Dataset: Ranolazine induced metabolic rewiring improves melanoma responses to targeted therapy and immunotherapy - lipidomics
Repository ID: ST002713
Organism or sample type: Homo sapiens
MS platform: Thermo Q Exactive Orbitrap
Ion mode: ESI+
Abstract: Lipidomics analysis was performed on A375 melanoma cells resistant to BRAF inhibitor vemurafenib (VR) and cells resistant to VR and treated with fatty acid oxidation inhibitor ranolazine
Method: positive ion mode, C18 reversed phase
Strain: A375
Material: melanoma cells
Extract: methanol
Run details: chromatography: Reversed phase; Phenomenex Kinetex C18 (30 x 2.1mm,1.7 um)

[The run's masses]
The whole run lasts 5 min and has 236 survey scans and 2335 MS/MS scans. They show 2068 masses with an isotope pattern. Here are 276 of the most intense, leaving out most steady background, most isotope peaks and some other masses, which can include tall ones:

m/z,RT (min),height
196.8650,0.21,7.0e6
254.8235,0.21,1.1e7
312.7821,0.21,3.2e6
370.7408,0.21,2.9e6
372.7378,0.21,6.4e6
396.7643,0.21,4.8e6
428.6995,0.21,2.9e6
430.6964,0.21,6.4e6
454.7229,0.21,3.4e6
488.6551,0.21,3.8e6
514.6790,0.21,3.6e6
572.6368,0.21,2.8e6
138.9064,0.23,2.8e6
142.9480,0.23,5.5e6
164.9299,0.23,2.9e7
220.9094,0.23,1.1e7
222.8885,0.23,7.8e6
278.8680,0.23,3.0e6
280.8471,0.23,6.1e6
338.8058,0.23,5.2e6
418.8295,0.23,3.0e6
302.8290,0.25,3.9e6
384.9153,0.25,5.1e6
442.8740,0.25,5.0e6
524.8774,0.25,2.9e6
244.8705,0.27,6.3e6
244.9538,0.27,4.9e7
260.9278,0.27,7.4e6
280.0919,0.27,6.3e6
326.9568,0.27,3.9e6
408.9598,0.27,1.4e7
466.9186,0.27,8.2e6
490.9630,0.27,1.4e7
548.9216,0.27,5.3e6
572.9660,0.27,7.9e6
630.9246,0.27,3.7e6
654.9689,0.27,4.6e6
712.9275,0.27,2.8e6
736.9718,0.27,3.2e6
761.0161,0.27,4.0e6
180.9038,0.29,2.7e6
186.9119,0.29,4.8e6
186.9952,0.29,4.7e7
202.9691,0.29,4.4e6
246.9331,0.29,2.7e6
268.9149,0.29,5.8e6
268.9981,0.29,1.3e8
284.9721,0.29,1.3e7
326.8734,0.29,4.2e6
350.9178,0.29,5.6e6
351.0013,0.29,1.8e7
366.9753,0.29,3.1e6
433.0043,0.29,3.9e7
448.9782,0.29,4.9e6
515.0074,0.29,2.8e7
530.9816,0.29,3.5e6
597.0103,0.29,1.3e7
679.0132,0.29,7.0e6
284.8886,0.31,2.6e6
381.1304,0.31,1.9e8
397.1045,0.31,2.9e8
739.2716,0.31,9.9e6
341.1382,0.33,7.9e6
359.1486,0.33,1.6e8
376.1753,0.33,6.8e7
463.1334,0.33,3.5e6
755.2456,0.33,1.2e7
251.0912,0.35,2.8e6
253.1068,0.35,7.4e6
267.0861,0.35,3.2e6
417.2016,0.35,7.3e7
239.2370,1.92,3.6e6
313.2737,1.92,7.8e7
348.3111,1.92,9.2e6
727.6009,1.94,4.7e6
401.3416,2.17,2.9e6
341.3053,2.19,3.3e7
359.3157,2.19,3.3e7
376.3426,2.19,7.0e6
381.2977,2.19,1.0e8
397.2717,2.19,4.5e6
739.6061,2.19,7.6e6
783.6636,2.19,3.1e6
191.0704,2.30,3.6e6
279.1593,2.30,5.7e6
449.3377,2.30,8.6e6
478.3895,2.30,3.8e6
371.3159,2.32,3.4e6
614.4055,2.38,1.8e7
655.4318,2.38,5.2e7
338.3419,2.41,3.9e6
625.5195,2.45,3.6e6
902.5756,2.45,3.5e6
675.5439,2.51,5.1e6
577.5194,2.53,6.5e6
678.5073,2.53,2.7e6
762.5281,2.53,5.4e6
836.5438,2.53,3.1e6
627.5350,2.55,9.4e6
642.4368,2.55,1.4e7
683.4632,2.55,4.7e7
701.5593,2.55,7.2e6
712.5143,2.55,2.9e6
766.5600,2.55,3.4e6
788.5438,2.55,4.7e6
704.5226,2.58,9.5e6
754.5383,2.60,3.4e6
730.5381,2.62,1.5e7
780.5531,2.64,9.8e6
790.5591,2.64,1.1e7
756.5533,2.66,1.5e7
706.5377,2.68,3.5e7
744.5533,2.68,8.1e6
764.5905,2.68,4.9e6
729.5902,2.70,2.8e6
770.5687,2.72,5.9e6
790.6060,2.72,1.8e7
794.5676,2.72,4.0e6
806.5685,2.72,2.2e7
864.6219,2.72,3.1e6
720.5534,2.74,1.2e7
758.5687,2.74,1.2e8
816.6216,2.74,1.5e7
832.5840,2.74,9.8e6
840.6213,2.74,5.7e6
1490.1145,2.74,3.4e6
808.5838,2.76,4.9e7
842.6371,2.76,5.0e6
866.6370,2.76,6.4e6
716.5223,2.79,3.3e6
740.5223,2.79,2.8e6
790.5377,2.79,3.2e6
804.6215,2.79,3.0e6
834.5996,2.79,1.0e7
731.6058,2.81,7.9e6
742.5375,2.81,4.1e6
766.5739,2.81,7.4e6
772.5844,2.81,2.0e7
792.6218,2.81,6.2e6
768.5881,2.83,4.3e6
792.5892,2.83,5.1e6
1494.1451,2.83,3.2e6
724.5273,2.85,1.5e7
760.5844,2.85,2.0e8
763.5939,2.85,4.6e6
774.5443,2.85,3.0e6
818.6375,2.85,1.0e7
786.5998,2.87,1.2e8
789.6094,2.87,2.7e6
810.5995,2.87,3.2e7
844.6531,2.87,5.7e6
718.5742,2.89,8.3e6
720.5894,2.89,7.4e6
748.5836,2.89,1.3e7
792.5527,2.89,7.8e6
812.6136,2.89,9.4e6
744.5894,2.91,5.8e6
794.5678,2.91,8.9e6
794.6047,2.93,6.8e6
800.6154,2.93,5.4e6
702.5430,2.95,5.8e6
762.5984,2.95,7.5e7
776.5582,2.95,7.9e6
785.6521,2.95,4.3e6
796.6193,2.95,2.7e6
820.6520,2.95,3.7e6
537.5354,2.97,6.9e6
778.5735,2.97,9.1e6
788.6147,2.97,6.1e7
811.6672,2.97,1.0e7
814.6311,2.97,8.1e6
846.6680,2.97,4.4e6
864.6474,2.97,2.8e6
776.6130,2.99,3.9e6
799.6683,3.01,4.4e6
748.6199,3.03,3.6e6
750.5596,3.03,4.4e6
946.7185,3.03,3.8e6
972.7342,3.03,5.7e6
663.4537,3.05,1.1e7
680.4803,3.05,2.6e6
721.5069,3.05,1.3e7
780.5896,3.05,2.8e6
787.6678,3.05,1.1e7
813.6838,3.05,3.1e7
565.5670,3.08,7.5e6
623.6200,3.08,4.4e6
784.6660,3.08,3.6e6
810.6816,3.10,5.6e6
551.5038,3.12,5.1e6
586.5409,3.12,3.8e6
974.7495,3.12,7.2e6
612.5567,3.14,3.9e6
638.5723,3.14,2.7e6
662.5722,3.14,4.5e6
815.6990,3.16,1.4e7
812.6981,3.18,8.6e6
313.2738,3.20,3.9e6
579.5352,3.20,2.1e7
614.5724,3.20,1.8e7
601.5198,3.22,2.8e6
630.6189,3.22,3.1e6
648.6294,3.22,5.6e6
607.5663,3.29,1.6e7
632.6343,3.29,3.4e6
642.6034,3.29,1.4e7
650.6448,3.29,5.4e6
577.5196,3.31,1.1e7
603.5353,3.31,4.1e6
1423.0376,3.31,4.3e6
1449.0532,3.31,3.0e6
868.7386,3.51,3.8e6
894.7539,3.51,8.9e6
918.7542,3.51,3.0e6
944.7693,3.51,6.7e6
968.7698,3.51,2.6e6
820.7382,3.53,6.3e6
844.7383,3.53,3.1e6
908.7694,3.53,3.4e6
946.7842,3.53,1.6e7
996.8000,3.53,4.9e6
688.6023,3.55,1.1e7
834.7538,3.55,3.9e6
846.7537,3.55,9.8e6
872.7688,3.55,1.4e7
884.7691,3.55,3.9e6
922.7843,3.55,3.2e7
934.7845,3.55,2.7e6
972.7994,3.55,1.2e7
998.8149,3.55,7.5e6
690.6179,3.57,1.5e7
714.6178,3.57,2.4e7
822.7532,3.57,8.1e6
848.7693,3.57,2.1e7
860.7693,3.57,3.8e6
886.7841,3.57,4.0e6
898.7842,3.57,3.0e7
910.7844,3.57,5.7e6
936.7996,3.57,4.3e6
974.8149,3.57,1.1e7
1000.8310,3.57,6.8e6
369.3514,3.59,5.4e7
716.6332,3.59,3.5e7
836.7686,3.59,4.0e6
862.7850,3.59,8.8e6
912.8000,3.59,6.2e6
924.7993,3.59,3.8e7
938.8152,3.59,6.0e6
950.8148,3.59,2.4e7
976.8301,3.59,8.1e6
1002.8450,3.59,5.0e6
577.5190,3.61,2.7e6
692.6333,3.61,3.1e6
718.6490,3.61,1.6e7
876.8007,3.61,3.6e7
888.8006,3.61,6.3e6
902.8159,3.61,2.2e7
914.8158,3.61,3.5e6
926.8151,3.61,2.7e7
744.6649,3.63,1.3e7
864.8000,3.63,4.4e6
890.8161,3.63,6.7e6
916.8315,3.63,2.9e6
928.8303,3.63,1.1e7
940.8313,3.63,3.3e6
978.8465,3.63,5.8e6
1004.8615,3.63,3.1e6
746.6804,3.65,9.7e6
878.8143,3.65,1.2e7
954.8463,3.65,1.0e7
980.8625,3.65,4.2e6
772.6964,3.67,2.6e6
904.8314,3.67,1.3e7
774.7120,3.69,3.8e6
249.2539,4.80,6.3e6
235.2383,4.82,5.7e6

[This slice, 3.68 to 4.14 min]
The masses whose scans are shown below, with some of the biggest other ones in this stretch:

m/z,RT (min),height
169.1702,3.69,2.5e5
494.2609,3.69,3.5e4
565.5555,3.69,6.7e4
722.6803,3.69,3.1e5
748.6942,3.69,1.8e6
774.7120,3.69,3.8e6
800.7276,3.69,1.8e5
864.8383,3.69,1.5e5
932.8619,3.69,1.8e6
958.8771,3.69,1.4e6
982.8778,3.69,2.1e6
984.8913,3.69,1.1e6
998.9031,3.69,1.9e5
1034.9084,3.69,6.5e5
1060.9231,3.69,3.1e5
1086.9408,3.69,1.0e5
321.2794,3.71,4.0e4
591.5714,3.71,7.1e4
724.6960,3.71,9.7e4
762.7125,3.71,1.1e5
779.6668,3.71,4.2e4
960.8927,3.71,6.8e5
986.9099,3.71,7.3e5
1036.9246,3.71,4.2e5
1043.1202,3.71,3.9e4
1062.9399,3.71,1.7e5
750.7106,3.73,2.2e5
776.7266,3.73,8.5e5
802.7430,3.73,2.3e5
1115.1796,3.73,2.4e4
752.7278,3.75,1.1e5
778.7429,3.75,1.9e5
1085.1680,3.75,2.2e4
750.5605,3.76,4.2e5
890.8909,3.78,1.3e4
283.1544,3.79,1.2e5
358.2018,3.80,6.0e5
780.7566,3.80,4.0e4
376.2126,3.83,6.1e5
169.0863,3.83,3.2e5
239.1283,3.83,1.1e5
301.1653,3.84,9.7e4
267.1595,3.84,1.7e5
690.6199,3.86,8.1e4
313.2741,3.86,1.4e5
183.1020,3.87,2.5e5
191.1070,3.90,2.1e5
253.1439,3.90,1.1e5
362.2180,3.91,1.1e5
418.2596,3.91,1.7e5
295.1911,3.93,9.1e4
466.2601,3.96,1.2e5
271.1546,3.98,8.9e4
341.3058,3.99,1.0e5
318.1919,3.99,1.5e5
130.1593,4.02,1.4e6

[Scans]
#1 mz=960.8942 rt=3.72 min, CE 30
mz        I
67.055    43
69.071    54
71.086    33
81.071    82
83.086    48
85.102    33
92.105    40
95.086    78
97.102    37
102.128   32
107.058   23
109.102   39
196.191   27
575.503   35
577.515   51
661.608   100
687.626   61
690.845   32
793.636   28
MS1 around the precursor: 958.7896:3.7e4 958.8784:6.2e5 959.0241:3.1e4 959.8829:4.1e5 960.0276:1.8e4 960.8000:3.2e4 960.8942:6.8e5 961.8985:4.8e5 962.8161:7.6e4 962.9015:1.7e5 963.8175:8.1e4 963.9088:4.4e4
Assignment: Composition C61H118NO6+; not identified further. Estimated probability 1.00. Likely class: Glycerolipids.

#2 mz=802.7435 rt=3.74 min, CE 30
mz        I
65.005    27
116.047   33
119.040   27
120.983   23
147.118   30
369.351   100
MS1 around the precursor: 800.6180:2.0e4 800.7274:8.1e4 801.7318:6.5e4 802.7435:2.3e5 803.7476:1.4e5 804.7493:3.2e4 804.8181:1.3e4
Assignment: Ion formula probably C55H96NO2+.

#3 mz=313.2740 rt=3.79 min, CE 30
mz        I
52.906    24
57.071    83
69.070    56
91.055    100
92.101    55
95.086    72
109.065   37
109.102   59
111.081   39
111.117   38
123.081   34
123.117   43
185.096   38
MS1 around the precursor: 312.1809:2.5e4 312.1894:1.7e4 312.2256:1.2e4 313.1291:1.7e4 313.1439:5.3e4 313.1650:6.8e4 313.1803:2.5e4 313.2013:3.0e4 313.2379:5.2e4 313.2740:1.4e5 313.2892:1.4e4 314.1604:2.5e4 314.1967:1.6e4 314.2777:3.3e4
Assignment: Likely formula C19H36O3 ([M+H]+, ion C19H37O3+). Estimated probability 0.82. The spectrum may be mixed.

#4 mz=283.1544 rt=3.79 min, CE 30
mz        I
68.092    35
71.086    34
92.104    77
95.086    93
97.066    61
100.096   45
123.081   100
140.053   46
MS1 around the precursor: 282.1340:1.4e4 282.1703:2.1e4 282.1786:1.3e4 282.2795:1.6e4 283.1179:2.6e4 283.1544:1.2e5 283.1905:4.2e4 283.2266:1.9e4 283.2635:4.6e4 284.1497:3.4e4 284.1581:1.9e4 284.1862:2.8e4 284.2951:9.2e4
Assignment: Ion formula probably C15H23O5+. Estimated probability 0.80. The spectrum may be mixed.

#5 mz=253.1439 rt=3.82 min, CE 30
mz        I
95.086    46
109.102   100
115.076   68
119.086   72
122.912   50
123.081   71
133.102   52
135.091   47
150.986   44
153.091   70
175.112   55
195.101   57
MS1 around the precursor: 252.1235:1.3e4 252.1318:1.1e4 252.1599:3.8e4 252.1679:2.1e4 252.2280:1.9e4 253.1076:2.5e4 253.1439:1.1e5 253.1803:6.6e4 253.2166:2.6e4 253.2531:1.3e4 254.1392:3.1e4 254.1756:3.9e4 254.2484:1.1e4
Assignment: Ion formula probably C14H21O4+. A better scan would help confirm this. Estimated probability 0.87. The spectrum may be mixed.
Ranked candidates for C14H20O4 [M+H]+:
  COC(=O)C12CC(C=C(C)C)CC(C)(C1)OC2=O, p=0.09
  COC1=C(C)C(=O)C(C(=O)C(C)C)C(=O)C1(C)C, p=0.06
  Gracilioether F, CCC1CC2(CC)OC(=O)C3(CC)OC(=O)C1C23, p=0.06
  C=C(C)C1CCC2(C)COC(=O)C2(OC(C)=O)C1, p=0.03
  none of these, p=0.76

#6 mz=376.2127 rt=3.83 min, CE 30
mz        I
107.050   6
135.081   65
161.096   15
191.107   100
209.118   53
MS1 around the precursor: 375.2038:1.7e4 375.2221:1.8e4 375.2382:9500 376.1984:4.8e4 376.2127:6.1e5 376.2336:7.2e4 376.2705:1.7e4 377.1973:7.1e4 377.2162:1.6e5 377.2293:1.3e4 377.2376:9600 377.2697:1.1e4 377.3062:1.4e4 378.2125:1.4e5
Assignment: [M+NH4]+ of C21H26O5, probably Bisphenol A (2,3-dihydroxypropyl) glycidyl ether, CC(C)(c1ccc(OCC(O)CO)cc1)c1ccc(OCC2CO2)cc1. Estimated probability 0.88. Likely class: Benzene and substituted derivatives.
Ranked candidates for C21H26O5 [M+NH4]+:
  Bisphenol A (2,3-dihydroxypropyl) glycidyl ether, CC(C)(c1ccc(OCC(O)CO)cc1)c1ccc(OCC2CO2)cc1, p=0.88
  none of these, p=0.12

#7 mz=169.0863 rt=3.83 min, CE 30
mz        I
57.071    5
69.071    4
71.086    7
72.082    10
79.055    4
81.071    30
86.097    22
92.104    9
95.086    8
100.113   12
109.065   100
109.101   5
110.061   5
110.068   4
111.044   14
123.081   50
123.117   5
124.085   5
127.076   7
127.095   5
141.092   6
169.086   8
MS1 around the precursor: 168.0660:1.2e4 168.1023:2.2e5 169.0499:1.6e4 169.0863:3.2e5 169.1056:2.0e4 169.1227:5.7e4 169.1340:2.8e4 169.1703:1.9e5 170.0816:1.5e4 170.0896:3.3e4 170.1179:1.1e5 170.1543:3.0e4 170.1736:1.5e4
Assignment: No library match. Formula: undetermined. Precursor loses CH2O2 to 123.081, C2H4O2 to 109.065. Fragments with one fitting formula: 109.065 C7H9O+, 95.086 C7H11+, 81.071 C6H9+, 71.086 C5H11+, 57.071 C4H9+. The spectrum may be mixed.

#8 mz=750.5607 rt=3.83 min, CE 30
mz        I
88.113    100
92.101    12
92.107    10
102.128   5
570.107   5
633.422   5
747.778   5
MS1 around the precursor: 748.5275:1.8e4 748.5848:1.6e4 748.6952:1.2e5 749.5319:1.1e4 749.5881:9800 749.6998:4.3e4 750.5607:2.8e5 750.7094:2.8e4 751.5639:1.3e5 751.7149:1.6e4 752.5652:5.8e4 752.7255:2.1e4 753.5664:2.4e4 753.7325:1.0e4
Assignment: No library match. Formula: undetermined. Fragments with one fitting formula: 102.128 C6H16N+, 88.113 C5H14N+.

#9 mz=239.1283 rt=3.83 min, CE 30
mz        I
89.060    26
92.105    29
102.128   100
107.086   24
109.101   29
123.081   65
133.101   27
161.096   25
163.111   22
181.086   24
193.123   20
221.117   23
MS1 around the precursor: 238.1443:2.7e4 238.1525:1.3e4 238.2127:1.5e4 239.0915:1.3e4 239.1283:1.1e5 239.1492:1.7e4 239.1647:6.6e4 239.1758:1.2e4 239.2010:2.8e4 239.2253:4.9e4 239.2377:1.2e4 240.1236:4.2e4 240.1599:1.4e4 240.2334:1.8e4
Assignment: Ion formula probably C13H19O4+. Possibly formed in the source. Estimated probability 0.71. The spectrum may be mixed.

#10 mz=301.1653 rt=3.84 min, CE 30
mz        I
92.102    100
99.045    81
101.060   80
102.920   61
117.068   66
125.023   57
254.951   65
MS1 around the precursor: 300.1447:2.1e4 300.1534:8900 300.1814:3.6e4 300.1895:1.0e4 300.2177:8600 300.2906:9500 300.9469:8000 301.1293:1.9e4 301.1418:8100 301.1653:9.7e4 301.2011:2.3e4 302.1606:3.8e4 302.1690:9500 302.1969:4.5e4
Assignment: Ion formula probably C15H25O6+. Another ion of the same compound would help confirm this.

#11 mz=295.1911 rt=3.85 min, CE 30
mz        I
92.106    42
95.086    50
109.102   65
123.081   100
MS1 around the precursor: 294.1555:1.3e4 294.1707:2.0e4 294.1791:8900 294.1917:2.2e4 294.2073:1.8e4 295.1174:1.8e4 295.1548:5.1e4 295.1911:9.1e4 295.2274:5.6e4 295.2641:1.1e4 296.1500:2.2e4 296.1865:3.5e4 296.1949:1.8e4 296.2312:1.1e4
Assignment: Ion formula probably C17H27O4+. Estimated probability 0.88. The spectrum may be mixed.

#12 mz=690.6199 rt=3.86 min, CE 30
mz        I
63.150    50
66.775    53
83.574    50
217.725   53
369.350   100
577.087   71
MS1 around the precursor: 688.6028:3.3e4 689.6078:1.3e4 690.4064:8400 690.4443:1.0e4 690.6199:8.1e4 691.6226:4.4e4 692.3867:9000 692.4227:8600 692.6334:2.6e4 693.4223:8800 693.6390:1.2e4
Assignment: Composition C47H80NO2+; not identified further. A better scan would help confirm this. Some main peaks are unassigned, so the spectrum may be mixed.

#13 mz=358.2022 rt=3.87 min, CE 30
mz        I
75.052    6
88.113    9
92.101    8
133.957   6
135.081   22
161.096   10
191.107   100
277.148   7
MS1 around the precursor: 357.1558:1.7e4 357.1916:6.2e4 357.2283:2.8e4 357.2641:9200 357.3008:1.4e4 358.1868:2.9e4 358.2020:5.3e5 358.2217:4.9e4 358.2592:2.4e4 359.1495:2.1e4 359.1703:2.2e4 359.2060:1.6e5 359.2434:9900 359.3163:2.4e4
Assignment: Ion formula probably C21H28NO4+. Another ion of the same compound would help confirm this.

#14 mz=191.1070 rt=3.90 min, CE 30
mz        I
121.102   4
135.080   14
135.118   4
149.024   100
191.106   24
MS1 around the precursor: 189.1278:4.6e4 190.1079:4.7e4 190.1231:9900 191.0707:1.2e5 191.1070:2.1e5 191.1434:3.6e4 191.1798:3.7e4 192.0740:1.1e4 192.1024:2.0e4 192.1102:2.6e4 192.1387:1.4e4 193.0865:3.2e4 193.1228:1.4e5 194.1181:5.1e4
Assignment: Composition C12H15O2+; not identified further. Another ion of the same compound would help confirm this. Some main peaks are unassigned, so the spectrum may be mixed.

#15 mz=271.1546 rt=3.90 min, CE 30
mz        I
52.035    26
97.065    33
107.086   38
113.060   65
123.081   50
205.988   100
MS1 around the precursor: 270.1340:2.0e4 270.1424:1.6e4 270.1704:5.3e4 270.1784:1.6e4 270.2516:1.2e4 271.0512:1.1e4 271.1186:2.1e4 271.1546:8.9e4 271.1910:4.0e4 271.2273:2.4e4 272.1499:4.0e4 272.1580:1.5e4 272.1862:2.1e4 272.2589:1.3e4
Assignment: Ion formula probably C14H23O5+. Another ion of the same compound would help confirm this. Estimated probability 0.64. The spectrum may be mixed.

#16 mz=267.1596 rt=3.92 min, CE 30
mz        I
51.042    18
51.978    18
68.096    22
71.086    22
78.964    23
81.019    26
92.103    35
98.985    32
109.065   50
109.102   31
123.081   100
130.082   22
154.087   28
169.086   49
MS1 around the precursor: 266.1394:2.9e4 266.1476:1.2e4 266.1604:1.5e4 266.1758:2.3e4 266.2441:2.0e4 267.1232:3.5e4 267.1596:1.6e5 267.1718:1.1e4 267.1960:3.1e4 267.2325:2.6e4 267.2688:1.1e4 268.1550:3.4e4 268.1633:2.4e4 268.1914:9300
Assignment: Ion formula probably C15H23O4+. Estimated probability 0.74.

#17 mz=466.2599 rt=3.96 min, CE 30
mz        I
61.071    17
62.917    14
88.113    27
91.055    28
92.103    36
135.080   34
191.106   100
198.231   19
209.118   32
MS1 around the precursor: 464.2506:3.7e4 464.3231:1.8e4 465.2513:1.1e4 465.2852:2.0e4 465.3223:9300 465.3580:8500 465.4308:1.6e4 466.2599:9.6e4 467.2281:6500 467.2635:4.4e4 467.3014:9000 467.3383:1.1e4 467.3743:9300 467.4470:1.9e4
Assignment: Ion formula probably C28H36NO5+. A better scan would help confirm this.

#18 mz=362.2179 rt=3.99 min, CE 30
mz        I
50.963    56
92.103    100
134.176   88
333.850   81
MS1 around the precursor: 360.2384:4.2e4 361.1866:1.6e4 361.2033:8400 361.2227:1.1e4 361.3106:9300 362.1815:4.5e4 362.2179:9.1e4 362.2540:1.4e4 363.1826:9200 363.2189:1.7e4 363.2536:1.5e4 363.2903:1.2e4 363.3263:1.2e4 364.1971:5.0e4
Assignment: Ion formula probably C17H32NO7+. A better scan would help confirm this. Some main peaks are unassigned, so the spectrum may be mixed.

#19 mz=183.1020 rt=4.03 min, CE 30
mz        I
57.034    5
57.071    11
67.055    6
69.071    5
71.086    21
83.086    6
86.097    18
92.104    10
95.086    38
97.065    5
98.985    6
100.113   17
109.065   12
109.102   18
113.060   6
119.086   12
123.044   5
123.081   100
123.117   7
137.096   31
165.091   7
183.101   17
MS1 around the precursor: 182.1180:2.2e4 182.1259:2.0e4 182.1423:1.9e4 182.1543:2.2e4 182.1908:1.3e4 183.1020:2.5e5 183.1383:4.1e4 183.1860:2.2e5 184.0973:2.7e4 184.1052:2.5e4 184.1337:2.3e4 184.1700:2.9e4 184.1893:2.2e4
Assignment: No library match. Formula: undetermined. Precursor loses CH2O2 to 137.096, C2H4O2 to 123.081. Fragments with one fitting formula: 119.086 C9H11+, 109.102 C8H13+, 109.065 C7H9O+, 95.086 C7H11+, 71.086 C5H11+. The spectrum may be mixed.

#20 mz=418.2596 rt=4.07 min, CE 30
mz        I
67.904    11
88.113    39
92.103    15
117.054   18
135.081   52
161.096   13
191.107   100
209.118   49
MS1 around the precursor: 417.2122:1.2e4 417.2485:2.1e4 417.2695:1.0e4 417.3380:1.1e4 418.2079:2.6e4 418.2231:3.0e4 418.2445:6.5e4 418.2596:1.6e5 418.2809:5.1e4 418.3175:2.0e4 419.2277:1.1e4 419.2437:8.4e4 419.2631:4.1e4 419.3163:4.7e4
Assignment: Ion formula probably C24H36NO5+. Estimated probability 0.79. Likely class: Benzene and substituted derivatives. A better scan would help confirm this. The spectrum may be mixed.

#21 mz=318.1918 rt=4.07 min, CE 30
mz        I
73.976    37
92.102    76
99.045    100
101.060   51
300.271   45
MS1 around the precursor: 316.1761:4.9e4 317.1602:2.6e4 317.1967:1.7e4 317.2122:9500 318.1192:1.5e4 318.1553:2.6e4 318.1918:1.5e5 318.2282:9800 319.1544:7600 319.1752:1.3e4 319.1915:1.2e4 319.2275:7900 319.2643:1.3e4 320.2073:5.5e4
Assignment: Ion formula probably C15H28NO6+. A better scan would help confirm this. Some main peaks are unassigned, so the spectrum may be mixed.

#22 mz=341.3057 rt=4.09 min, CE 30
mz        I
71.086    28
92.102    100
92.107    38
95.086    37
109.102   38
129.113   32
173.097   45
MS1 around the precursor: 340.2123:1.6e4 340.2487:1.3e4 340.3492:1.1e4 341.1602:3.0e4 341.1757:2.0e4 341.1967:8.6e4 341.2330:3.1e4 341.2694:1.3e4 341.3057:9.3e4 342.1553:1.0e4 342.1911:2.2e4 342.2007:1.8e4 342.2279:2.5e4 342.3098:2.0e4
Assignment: Ion formula probably C21H41O3+. Some main peaks are unassigned, so the spectrum may be mixed. The spectrum may be mixed.

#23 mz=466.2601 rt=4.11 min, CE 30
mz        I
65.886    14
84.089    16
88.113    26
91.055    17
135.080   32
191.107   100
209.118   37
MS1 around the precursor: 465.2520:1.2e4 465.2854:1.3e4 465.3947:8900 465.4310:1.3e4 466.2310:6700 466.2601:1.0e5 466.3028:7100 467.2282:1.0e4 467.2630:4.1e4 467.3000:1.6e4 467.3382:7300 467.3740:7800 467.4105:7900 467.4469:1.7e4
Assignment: Ion formula probably C28H36NO5+. A better scan would help confirm this.

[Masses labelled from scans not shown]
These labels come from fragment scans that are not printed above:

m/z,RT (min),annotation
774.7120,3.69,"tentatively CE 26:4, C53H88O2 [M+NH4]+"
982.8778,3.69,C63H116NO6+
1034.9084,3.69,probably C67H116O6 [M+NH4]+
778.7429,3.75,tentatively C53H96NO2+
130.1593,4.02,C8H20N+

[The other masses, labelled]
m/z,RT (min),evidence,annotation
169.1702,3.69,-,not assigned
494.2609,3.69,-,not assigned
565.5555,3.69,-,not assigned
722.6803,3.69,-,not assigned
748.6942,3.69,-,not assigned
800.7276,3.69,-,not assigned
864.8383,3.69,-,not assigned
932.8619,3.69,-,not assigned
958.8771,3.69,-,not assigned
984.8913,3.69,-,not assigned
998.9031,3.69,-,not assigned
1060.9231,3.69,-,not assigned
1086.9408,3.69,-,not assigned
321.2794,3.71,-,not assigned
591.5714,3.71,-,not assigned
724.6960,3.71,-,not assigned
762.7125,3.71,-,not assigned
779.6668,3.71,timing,probably [M+Na]+ of the molecule that gives 774.7120 (tentatively CE 26:4)
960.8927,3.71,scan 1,C61H118NO6+
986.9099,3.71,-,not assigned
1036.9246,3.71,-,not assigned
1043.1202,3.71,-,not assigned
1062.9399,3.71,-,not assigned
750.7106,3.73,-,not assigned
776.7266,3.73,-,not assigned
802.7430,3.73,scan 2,tentatively C55H96NO2+
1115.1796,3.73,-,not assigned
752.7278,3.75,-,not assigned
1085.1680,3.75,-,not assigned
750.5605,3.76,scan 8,not assigned
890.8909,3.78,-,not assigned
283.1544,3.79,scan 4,tentatively C15H23O5+ (the spectrum may be mixed)
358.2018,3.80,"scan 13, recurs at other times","tentatively C21H28NO4+ (perhaps background, or a peak's tail)"
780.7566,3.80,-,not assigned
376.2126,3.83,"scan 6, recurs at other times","likely Bisphenol A (2,3-dihydroxypropyl) glycidyl ether, C21H26O5 [M+NH4]+, usually a lab contaminant (perhaps background, or a peak's tail)"
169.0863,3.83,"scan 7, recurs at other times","not assigned (perhaps background, or a peak's tail)"
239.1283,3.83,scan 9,tentatively C13H19O4+ (the spectrum may be mixed)
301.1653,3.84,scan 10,tentatively C15H25O6+
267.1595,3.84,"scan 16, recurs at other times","tentatively C15H23O4+ (perhaps background, or a peak's tail)"
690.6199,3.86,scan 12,probably C47H80NO2+ (the spectrum may be mixed)
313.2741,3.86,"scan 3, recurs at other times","probably C19H36O3 [M+H]+ (the spectrum may be mixed) (perhaps background, or a peak's tail)"
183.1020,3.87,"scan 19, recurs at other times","not assigned (perhaps background, or a peak's tail)"
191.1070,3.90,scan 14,probably C12H15O2+ (the spectrum may be mixed)
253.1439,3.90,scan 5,tentatively C14H21O4+ (the spectrum may be mixed)
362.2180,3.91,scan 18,tentatively C17H32NO7+ (the spectrum may be mixed)
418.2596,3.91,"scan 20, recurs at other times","tentatively C24H36NO5+ (the spectrum may be mixed) (perhaps background, or a peak's tail)"
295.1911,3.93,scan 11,tentatively C17H27O4+ (the spectrum may be mixed)
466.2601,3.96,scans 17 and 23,tentatively C28H36NO5+
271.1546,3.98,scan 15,tentatively C14H23O5+ (the spectrum may be mixed)
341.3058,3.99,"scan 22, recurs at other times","tentatively C21H41O3+ (the spectrum may be mixed) (perhaps background, or a peak's tail)"
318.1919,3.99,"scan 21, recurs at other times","tentatively C15H28NO6+ (the spectrum may be mixed) (perhaps background, or a peak's tail)"

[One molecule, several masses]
- At 3.69 min, 2 masses probably come from one molecule, tentatively CE 26:4 (C53H88O2): 774.7120 [M+NH4]+ and 779.6668 [M+Na]+.